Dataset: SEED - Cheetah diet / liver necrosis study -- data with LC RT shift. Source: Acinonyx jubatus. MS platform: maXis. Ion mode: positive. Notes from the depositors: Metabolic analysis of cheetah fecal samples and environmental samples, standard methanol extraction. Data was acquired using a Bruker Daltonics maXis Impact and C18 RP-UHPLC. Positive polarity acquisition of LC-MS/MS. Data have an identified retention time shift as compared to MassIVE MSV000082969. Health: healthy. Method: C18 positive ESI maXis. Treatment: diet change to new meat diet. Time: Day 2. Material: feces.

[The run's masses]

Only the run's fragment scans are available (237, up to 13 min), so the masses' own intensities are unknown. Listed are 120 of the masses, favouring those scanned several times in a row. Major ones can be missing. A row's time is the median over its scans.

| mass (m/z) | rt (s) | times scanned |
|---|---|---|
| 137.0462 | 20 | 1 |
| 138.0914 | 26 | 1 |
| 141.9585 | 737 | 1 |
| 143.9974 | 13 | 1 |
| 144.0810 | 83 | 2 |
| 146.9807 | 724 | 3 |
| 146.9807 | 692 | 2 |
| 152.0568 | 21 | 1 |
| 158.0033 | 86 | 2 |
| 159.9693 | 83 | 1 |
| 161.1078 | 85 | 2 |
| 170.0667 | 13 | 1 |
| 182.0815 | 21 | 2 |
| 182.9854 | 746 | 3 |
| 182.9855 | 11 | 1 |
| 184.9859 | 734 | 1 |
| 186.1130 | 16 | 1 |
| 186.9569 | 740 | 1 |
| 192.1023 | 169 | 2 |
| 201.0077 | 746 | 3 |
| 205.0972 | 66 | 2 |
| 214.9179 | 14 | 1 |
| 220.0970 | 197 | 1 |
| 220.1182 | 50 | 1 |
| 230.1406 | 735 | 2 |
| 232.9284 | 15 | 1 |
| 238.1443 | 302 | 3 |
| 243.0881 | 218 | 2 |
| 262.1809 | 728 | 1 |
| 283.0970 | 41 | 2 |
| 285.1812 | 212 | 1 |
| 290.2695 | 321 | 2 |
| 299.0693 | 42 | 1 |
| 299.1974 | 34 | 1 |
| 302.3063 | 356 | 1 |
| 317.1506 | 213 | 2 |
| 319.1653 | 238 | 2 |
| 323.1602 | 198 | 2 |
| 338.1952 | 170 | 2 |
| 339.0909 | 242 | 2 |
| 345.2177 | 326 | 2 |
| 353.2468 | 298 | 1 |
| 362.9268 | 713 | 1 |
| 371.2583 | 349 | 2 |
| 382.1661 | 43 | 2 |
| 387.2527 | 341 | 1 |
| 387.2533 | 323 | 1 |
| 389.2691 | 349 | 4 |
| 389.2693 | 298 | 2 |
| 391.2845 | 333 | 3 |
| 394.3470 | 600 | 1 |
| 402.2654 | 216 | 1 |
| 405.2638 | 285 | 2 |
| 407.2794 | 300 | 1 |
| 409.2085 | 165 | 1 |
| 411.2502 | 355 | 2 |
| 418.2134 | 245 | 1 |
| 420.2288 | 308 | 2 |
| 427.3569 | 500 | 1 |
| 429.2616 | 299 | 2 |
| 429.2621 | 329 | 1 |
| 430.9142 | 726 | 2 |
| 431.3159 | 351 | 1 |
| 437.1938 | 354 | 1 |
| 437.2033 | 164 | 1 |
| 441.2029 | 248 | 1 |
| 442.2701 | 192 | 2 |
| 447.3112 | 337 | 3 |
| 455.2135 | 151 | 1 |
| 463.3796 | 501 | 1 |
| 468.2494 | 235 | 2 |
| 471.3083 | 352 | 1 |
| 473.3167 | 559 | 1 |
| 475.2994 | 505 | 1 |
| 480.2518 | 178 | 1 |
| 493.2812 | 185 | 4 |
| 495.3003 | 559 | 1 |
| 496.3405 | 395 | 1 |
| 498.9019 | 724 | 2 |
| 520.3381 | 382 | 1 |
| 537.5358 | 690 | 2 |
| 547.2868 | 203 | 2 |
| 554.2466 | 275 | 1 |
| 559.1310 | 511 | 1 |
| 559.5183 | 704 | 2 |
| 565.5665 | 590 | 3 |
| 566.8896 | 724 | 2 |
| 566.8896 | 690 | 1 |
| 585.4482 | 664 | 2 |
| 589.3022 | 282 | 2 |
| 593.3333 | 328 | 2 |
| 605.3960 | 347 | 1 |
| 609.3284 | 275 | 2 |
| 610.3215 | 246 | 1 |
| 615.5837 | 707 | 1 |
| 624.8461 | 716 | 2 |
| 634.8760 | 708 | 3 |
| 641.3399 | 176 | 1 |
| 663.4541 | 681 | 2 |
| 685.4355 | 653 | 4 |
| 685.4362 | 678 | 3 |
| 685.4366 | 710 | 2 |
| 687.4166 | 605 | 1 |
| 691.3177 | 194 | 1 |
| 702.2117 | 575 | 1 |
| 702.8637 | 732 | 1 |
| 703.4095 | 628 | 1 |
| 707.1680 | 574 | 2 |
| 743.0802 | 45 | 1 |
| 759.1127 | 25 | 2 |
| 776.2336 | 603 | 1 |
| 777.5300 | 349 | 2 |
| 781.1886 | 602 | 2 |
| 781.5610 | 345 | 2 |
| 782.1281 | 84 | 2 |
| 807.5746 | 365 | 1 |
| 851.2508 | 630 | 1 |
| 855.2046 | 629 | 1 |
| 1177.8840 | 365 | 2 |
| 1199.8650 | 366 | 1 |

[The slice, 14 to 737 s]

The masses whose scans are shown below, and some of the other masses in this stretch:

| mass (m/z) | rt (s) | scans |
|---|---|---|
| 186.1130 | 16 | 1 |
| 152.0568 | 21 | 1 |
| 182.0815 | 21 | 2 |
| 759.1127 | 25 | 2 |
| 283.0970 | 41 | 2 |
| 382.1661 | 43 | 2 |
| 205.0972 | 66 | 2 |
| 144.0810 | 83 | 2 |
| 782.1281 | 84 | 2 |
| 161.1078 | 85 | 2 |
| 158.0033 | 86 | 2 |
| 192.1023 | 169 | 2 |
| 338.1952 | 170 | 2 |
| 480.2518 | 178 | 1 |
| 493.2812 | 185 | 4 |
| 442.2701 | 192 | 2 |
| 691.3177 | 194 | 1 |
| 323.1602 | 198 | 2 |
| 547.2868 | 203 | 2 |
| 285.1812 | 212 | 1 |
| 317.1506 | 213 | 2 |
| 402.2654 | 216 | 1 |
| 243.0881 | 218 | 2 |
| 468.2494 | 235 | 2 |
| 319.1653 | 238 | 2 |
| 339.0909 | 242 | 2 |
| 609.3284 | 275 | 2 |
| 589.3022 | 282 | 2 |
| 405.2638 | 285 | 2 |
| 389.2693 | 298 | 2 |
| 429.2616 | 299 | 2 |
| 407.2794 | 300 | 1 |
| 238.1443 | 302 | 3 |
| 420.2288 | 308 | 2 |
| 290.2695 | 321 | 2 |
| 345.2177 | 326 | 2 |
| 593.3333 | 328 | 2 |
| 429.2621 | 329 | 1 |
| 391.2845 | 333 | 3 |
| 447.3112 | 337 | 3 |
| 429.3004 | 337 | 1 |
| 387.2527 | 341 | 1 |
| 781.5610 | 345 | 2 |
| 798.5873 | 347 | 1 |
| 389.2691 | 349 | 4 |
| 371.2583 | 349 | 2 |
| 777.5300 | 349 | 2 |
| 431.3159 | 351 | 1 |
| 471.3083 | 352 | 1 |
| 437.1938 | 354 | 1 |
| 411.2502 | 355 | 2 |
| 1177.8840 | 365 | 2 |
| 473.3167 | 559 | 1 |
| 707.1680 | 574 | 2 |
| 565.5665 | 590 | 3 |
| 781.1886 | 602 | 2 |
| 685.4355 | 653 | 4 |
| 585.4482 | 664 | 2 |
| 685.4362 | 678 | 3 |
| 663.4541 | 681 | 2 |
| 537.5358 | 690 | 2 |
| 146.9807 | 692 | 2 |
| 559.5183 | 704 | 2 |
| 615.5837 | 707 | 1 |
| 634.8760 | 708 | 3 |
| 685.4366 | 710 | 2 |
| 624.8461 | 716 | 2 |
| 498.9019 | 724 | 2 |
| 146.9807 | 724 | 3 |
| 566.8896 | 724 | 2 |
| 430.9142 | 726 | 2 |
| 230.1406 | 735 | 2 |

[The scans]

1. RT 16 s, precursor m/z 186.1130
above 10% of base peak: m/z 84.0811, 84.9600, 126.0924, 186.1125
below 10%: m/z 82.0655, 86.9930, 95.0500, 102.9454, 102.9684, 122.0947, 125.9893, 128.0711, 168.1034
Tentative composition C9H16NO3+. Much of the strong signal is not assigned to this ion.

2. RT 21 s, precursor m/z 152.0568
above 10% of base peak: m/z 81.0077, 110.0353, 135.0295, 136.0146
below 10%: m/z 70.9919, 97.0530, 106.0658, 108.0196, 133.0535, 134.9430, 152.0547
Composition C5H6N5O+; not identified further. Likely class: Imidazopyrimidines. This scan alone may not settle the call.
Assigned peaks:
  m/z 81.0077 C3HN2O+ (C2H5N3 lost)
  m/z 108.0196 C4H2N3O+ (CH4N2 lost)
  m/z 110.0353 C4H4N3O+ (CH2N2 lost)
  m/z 135.0295 C5H3N4O+ (NH3 lost)

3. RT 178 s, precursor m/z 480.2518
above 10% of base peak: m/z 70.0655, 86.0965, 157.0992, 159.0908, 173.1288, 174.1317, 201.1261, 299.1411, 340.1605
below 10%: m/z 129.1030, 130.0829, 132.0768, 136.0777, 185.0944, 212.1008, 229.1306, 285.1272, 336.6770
Small ions: 173.1288 C8H17N2O2+, 129.1030 C6H13N2O+, 86.0965 C5H12N+, 70.0655 C4H8N+. Possible markers: 86.0965 (leucine or isoleucine immonium), 70.0655 (proline immonium).

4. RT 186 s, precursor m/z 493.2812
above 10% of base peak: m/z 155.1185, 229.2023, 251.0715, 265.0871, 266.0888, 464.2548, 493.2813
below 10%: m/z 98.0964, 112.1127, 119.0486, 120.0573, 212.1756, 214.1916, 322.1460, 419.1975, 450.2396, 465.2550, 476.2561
[M+H]+ of C28H36N4O4; a weak lead is O=C1C2c3cc(ccc3OC2c2ccc(O)cc2)C2CC(O)=NCCCN1CCCCNCCCN2 or something close to it.
Assigned peaks:
  m/z 98.0964 C6H12N+
  m/z 112.1127 C7H14N+
  m/z 119.0486 C8H7O+
  m/z 120.0573 C8H8O+•
  m/z 155.1185 C8H15N2O+
  m/z 212.1756 C11H22N3O+
  m/z 214.1916 C11H24N3O+
  m/z 229.2023 C11H25N4O+
  m/z 251.0715 C16H11O3+
  m/z 265.0871 C17H13O3+
  m/z 419.1975 C25H27N2O4+ (C3H10N2 lost)
  m/z 450.2396 C26H32N3O4+ (C2H5N lost)
  m/z 464.2548 C27H34N3O4+ (CH3N lost)
  m/z 476.2561 C28H34N3O4+ (NH3 lost)
  m/z 493.2813 precursor
Structure candidates for C28H36N4O4 [M+H]+, most likely first:
  O=C1C2c3cc(ccc3OC2c2ccc(O)cc2)C2CC(O)=NCCCN1CCCCNCCCN2: 0.35
  O=C1CC2NCCCNCCCCN(CCCN1)C(=O)C=Cc1ccc(O)c(c1)Oc1ccc2cc1: 0.12
  O=C1CC2NCCCNCCCCN(CCCN1)C(=O)C1c3c(cccc32)OC1c1ccc(O)cc1: 0.11
  O=C1CC2NCCCCNCCCN(CCCN1)C(=O)C1c3cc2ccc3OC1c1ccc(O)cc1: 0.06
  other: 0.36

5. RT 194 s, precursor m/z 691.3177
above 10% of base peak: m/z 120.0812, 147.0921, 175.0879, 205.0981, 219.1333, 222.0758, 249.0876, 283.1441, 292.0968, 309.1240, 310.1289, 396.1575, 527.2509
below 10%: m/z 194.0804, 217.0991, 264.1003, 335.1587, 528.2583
Tentative composition C33H47N4O12+.
Assigned peaks:
  m/z 120.0812 C8H10N+
  m/z 147.0921 C9H11N2+
  m/z 175.0879 C10H11N2O+
  m/z 205.0981 C11H13N2O2+
  m/z 222.0758 C11H12NO4+
  m/z 249.0876 C12H13N2O4+
  m/z 283.1441 C17H19N2O2+
  m/z 292.0968 C18H14NO3+
  m/z 309.1240 C18H17N2O3+

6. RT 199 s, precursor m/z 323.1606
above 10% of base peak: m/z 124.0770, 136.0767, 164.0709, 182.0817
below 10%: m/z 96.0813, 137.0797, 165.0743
Tentative composition C16H23N2O5+.
Assigned peaks:
  m/z 96.0813 C6H10N+
  m/z 136.0767 C8H10NO+ (C8H13NO4 lost)
  m/z 164.0709 C9H10NO2+ (C7H13NO3 lost)
  m/z 182.0817 C9H12NO3+ (C7H11NO2 lost)

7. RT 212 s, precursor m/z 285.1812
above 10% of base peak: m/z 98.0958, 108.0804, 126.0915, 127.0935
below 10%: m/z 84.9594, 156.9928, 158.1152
Tentative composition C14H25N2O4+. Another ion of the same compound would help confirm this.
Assigned peaks:
  m/z 98.0958 C6H12N+ (C8H13NO4 lost)
  m/z 108.0804 C7H10N+ (C7H15NO4 lost)
  m/z 126.0915 C7H12NO+ (C7H13NO3 lost)

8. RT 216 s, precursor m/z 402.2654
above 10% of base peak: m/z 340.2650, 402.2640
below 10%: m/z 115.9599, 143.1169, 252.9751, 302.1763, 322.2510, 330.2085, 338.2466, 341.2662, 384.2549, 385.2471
Tentative composition C24H36NO4+. This scan alone may not settle the call.
Assigned peaks:
  m/z 302.1763 C18H24NO3+ (C6H12O lost)
  m/z 322.2510 C20H34O3+•
  m/z 330.2085 C20H28NO3+ (C4H8O lost)
  m/z 338.2466 C20H34O4+•
  m/z 340.2650 C23H34NO+ (CH2O3 lost)
  m/z 384.2549 C24H34NO3+ (H2O lost)
  m/z 402.2640 precursor
Structure candidates for C24H35NO4 [M+H]+, most likely first:
  Aspochalasin D, CC1=CC2C=C(C)C(C)C3C(CC(C)C)N=C(O)C23C(=O)C=CC(O)C(O)CC1: 0.14
  CC(=CC1C=C(C)C(C)C2C(CC(C)C)NC(=O)C12C(=O)CCC=O)CCC=O: 0.03
  other: 0.83

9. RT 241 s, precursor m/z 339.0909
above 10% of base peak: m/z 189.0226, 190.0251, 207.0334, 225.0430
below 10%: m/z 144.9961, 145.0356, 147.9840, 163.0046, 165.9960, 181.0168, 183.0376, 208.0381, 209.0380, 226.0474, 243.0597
Likely siloxane background ion.

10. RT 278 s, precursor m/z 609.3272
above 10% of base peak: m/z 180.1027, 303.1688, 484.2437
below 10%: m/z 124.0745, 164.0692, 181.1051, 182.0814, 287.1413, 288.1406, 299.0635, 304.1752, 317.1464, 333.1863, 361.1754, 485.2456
Ion C33H45N4O7+, likely [M+H]+ of C33H44N4O7; structure open. Likely class: Tetrapyrroles and derivatives.
Assigned peaks:
  m/z 180.1027 C10H14NO2+
  m/z 182.0814 C9H12NO3+
  m/z 317.1464 C12H21N4O6+
  m/z 484.2437 C26H34N3O6+ (C7H11NO lost)

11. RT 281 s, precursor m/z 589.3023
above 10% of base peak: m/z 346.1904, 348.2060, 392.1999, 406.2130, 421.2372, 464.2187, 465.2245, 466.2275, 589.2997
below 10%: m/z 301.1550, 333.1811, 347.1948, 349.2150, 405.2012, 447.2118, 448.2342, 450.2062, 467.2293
Ion C33H41N4O6+, likely [M+H]+ of C33H40N4O6; structure open. Likely class: Tetrapyrroles and derivatives.
Assigned peaks:
  m/z 301.1550 C17H21N2O3+
  m/z 333.1811 C18H25N2O4+
  m/z 346.1904 C19H26N2O4+•
  m/z 348.2060 C19H28N2O4+•
  m/z 405.2012 C21H29N2O6+ (C12H12N2 lost)
  m/z 406.2130 C24H28N3O3+ (C9H13NO3 lost)
  m/z 421.2372 C27H33O4+ (C6H8N4O2 lost)
  m/z 450.2062 C30H28NO3+
  m/z 464.2187 C26H30N3O5+ (C7H11NO lost)
  m/z 589.2997 precursor
Structure candidates for C33H40N4O6 [M+H]+, most likely first:
  CC=C1C(=CC2=NC(=Cc3[nH]c(CC4NC(=O)C(CC)=C4C)c(C)c3CCC(=O)O)C(CCC(=O)O)=C2C)NC(=O)C1C (in silico): 0.13
  other: 0.87

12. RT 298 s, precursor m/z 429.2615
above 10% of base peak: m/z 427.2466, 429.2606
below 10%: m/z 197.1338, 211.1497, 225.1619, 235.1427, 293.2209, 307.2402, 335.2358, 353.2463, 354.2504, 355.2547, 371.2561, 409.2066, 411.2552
Composition C24H38NaO5+; not identified further.

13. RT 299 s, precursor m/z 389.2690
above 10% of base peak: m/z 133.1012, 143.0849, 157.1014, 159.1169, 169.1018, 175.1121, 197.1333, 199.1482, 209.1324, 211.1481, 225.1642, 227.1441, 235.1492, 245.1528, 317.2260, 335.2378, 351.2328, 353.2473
Ion C24H37O4+, likely [M+H-2H2O]+ of C24H40O6; structure open. Likely class: Steroids and steroid derivatives.
Assigned peaks:
  m/z 133.1012 C10H13+
  m/z 143.0849 C11H11+
  m/z 157.1014 C12H13+
  m/z 159.1169 C12H15+
  m/z 169.1018 C13H13+
  m/z 175.1121 C12H15O+
  m/z 197.1333 C15H17+ (C9H20O4 lost)
  m/z 199.1482 C15H19+ (C9H18O4 lost)
  m/z 209.1324 C16H17+
  m/z 211.1481 C16H19+ (C8H18O4 lost)
  m/z 225.1642 C17H21+ (C7H16O4 lost)
  m/z 227.1441 C16H19O+ (C8H18O3 lost)
  m/z 317.2260 C24H29+
  m/z 335.2378 C24H31O+ (3 H2O lost)
  m/z 353.2473 C24H33O2+ (2 H2O lost)
Structure candidates, most likely first:
  3beta,7alpha,12alpha-Trihydroxychol-5-en-24-oic Acid, CC(CCC(=O)O)C1CCC2C3C(O)C=C4CC(O)CCC4(C)C3CC(O)C12C as [M+H-H2O]+: 0.11
  CC(CCC(=O)O)C1CCC2C3C(O)C(O)C4CC(O)CCC4(C)C3CC(O)C12C as [M+H-2H2O]+: 0.05
  CC(CCC(=O)O)C1CCC2C3C(=O)C(O)C4CC(O)CCC4(C)C3CCC12C as [M+H-H2O]+: 0.04
  other: 0.80

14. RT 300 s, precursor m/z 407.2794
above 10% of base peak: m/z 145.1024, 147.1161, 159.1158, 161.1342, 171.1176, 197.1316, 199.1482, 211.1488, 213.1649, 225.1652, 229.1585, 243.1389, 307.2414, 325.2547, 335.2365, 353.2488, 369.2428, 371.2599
[M+H]+ of C24H38O5, probably 3-alpha-7-beta-12-keto, CC(CCC(=O)O)C1CCC2C3C(O)CC4CC(O)CCC4(C)C3CC(=O)C12C. Likely class: Steroids and steroid derivatives.
Assigned peaks:
  m/z 145.1024 C11H13+
  m/z 171.1176 C13H15+
  m/z 199.1482 C15H19+
  m/z 211.1488 C16H19+
  m/z 213.1649 C16H21+ (C8H18O5 lost)
  m/z 229.1585 C16H21O+ (C8H18O4 lost)
  m/z 335.2365 C24H31O+
  m/z 353.2488 C24H33O2+ (3 H2O lost)
  m/z 371.2599 C24H35O3+ (2 H2O lost)
Structure candidates for C24H38O5 [M+H]+, most likely first:
  3-alpha-7-beta-12-keto, CC(CCC(=O)O)C1CCC2C3C(O)CC4CC(O)CCC4(C)C3CC(=O)C12C: 0.78
  CC(CCC(=O)O)C1CC(=O)C2C3CCC4CC(O)CCC4(C)C3CC(O)C12C: 0.03
  other: 0.19

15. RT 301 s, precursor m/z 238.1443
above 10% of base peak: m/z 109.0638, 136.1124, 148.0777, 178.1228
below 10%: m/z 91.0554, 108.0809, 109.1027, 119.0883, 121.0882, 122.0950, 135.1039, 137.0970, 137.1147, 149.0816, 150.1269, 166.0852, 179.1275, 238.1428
Ion C13H20NO3+, likely [M+H]+ of C13H19NO3; structure open. This scan alone may not settle the call.
Assigned peaks:
  m/z 91.0554 C7H7+ (C6H13NO3 lost)
  m/z 136.1124 C9H14N+ (C4H6O3 lost)
  m/z 137.0970 C9H13O+ (C4H7NO2 lost)
  m/z 178.1228 C11H16NO+ (C2H4O2 lost)
  m/z 238.1428 precursor

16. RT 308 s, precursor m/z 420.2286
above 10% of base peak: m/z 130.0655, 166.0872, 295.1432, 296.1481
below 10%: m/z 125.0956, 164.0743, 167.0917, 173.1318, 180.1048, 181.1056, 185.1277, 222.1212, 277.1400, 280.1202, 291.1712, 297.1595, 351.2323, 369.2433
Tentative composition C25H30N3O3+. Another ion of the same compound would help confirm this.

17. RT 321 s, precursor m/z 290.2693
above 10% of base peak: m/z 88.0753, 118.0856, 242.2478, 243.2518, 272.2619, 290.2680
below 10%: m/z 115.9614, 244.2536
Tentative composition C16H36NO3+.
Assigned peaks:
  m/z 88.0753 C4H10NO+
  m/z 118.0856 C5H12NO2+ (C11H24O lost)
  m/z 242.2478 C15H32NO+ (CH4O2 lost)
  m/z 290.2680 precursor
Structure candidates for C16H36NO3 [M]+, most likely first:
  dodecyl-hydroxy-bis(2-hydroxyethyl)azanium, CCCCCCCCCCCC[N+](O)(CCO)CCO: 0.43
  other: 0.57

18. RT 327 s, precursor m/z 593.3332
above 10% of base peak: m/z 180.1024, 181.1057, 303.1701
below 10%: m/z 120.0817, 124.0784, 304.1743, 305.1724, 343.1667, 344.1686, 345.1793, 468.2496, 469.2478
[M+H]+ of C33H44N4O6; best candidate, uncertain: Urobilinogen, CCC1=C(C)C(Cc2[nH]c(Cc3[nH]c(CC4NC(=O)C(C)=C4CC)c(C)c3CCC(=O)O)c(CCC(=O)O)c2C)NC1=O. Likely class: Tetrapyrroles and derivatives.
Assigned peaks:
  m/z 180.1024 C10H14NO2+
  m/z 303.1701 C17H23N2O3+
  m/z 343.1667 C19H23N2O4+
  m/z 468.2496 C26H34N3O5+ (C7H11NO lost)
Structure candidates for C33H44N4O6 [M+H]+, most likely first:
  Urobilinogen, CCC1=C(C)C(Cc2[nH]c(Cc3[nH]c(CC4NC(=O)C(C)=C4CC)c(C)c3CCC(=O)O)c(CCC(=O)O)c2C)NC1=O: 0.69
  CCC1=C(C)C(Cc2[nH]c(Cc3[nH]c(CC4NC(=O)C(CC)=C4C)c(C)c3CCC(=O)O)c(CCC(=O)O)c2C)NC1=O: 0.06
  other: 0.25

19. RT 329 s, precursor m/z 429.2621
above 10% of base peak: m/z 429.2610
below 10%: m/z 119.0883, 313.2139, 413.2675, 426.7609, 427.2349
Composition C24H38NaO5+; not identified further.

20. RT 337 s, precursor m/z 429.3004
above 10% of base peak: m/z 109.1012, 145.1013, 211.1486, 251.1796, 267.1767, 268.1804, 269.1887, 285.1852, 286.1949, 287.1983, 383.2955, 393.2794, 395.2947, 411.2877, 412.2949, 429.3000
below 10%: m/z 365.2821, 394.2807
Composition C27H41O4+; not identified further. Another ion of the same compound would help confirm this.

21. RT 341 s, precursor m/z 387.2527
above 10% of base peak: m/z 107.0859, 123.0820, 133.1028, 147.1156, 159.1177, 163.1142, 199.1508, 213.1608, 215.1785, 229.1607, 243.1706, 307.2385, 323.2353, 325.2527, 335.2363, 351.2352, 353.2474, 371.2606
Composition C24H35O4+; not identified further. This scan alone may not settle the call.

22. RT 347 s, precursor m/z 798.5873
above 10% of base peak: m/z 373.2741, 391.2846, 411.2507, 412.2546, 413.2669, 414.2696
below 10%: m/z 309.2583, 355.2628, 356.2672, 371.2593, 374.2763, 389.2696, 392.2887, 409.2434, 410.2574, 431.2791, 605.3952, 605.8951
Tentative composition C48H80NO8+. Another ion of the same compound would help confirm this.

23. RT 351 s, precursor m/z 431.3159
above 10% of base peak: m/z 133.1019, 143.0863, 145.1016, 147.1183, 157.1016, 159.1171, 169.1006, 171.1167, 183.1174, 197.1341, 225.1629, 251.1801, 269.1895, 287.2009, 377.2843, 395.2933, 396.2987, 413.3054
Composition C27H43O4+; not identified further. Likely class: Steroids and steroid derivatives.
Assigned peaks:
  m/z 133.1019 C10H13+
  m/z 143.0863 C11H11+
  m/z 145.1016 C11H13+
  m/z 157.1016 C12H13+
  m/z 159.1171 C12H15+
  m/z 169.1006 C13H13+
  m/z 171.1167 C13H15+
  m/z 183.1174 C14H15+
  m/z 269.1895 C19H25O+ (C8H18O3 lost)
  m/z 287.2009 C19H27O2+ (C8H16O2 lost)
  m/z 377.2843 C27H37O+ (3 H2O lost)
  m/z 413.3054 C27H41O3+ (H2O lost)
Structure candidates, most likely first:
  CC(CCCC(C)C1CCC2C3C(O)CC4CC(O)C(O)CC4(C)C3CC(O)C12C)C(=O)O as [M+H-2H2O]+: 0.13
  CC1=C(CCC(C)CO)OC2CC3C4CCC5CC(O)CCC5(C)C4CC(=O)C3(C)C12 as [M+H]+: 0.05
  other: 0.82

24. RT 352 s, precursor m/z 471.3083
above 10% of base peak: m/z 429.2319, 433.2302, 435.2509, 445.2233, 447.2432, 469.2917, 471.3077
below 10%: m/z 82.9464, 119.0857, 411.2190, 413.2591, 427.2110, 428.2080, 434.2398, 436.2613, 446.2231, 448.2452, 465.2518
Composition C27H44NaO5+; not identified further. Another ion of the same compound would help confirm this.

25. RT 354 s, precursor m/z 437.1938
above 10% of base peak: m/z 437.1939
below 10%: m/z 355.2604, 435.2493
Tentative composition C24H30NaO6+. Another ion of the same compound would help confirm this.

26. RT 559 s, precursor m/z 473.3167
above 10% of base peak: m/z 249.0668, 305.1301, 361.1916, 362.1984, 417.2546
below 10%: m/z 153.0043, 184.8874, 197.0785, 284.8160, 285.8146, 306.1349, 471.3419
Precursor loses C4H8 to 417.2546. Ranked ion formulas (unconfirmed): C31H41N2O2+, score 0.71. The first would be C31H40N2O2 as [M+H]+. Assuming C31H41N2O2+: assigned ions: 417.2546 C27H33N2O2+, 361.1916 C23H25N2O2+, 305.1301 C19H17N2O2+, 249.0668 C15H9N2O2+.

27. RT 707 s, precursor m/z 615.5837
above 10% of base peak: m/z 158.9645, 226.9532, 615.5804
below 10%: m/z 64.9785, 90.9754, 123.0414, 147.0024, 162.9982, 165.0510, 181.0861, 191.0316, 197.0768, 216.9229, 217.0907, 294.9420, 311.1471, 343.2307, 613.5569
Likely inorganic or metal-containing ion. This scan alone may not settle the call.

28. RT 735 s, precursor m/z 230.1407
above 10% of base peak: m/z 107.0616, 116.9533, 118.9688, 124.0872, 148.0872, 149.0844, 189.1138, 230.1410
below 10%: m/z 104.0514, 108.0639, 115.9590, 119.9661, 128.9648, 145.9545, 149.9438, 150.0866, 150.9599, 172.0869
Tentative composition C12H16N5+. This scan alone may not settle the call.
Assigned peaks:
  m/z 124.0872 C6H10N3+ (C6H6N2 lost)
  m/z 148.0872 C8H10N3+ (C4H6N2 lost)
  m/z 172.0869 C10H10N3+ (C2H6N2 lost)
  m/z 189.1138 C10H13N4+ (C2H3N lost)
  m/z 230.1410 precursor

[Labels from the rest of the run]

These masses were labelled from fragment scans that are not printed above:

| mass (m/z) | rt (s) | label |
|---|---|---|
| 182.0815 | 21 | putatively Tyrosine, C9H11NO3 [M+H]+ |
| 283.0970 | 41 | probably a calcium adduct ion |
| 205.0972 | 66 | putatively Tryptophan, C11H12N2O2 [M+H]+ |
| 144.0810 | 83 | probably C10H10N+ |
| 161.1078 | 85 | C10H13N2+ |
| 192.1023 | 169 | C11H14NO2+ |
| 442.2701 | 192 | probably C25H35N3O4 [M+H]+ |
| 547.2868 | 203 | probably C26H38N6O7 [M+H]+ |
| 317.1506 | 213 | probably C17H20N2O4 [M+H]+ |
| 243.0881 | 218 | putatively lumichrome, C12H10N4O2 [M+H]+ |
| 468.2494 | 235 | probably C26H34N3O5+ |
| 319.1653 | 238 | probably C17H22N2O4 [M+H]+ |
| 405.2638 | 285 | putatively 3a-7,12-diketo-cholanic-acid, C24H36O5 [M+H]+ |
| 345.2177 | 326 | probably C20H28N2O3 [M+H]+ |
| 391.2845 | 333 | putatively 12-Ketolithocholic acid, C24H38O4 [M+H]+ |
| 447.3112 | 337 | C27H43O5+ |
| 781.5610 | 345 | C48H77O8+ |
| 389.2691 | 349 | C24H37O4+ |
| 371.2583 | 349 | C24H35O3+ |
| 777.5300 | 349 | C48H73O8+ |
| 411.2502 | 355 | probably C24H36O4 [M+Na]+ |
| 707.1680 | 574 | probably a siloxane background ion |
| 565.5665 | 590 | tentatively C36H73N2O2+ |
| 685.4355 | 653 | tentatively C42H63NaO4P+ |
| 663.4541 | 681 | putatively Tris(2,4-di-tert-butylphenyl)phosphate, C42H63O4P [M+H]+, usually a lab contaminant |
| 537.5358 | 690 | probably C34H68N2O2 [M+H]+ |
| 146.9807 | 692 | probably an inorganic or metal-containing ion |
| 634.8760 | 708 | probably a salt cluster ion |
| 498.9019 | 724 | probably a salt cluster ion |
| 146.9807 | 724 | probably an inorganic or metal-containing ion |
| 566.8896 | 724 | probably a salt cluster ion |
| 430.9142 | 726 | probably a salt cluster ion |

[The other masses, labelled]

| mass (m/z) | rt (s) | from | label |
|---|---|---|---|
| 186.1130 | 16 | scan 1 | tentatively C9H16NO3+ (the spectrum may be mixed) |
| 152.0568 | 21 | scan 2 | probably C5H6N5O+ |
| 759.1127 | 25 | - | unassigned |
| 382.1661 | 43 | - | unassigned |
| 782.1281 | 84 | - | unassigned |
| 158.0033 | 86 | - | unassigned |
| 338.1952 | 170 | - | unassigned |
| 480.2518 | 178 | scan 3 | unassigned |
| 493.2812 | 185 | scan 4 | tentatively O=C1C2c3cc(ccc3OC2c2ccc(O)cc2)C2CC(O)=NCCCN1CCCCNCCCN2 or an isomer, C28H36N4O4 [M+H]+ |
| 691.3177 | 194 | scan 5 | tentatively C33H47N4O12+ |
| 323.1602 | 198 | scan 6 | tentatively C16H23N2O5+ |
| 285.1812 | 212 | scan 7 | tentatively C14H25N2O4+ |
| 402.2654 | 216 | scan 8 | tentatively C24H36NO4+ |
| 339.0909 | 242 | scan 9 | probably a siloxane background ion |
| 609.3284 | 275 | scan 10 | probably C33H44N4O7 [M+H]+ |
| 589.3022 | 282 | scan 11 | probably C33H40N4O6 [M+H]+ |
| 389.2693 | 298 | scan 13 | probably C24H40O6 [M+H-2H2O]+ |
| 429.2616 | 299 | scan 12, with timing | probably [M+Na]+ of the molecule that gives 407.2794 (likely 3-alpha-7-beta-12-keto) |
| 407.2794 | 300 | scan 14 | likely 3-alpha-7-beta-12-keto, C24H38O5 [M+H]+ |
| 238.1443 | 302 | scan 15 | probably C13H19NO3 [M+H]+ |
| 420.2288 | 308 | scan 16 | tentatively C25H30N3O3+ |
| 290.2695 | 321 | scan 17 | tentatively C16H36NO3+ |
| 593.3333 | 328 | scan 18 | tentatively Urobilinogen, C33H44N4O6 [M+H]+ |
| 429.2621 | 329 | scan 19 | probably C24H38NaO5+ |
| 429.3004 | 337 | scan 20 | probably C27H41O4+ |
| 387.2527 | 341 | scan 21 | probably C24H35O4+ |
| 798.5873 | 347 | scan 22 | tentatively C48H80NO8+ |
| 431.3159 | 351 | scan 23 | C27H43O4+ |
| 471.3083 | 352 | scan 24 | probably C27H44NaO5+ |
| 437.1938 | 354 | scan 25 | tentatively C24H30NaO6+ |
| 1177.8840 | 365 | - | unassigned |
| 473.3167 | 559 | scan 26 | unassigned |
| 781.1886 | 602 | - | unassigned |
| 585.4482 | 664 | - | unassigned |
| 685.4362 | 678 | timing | probably [M+Na]+ of the molecule that gives 663.4541 (putatively Tris(2,4-di-tert-butylphenyl)phosphate), usually a lab contaminant |
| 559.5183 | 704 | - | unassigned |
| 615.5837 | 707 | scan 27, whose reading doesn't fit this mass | unassigned |
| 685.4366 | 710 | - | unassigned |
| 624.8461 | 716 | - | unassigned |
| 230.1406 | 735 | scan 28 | tentatively C12H16N5+ |

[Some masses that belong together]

- At 300 s, 2 masses probably come from one molecule, likely 3-alpha-7-beta-12-keto (C24H38O5): 407.2794 [M+H]+ and 429.2616 [M+Na]+.
- At 681 s, 2 masses probably come from one molecule, putatively Tris(2,4-di-tert-butylphenyl)phosphate (C42H63O4P), usually a lab contaminant: 663.4541 [M+H]+ and 685.4362 [M+Na]+.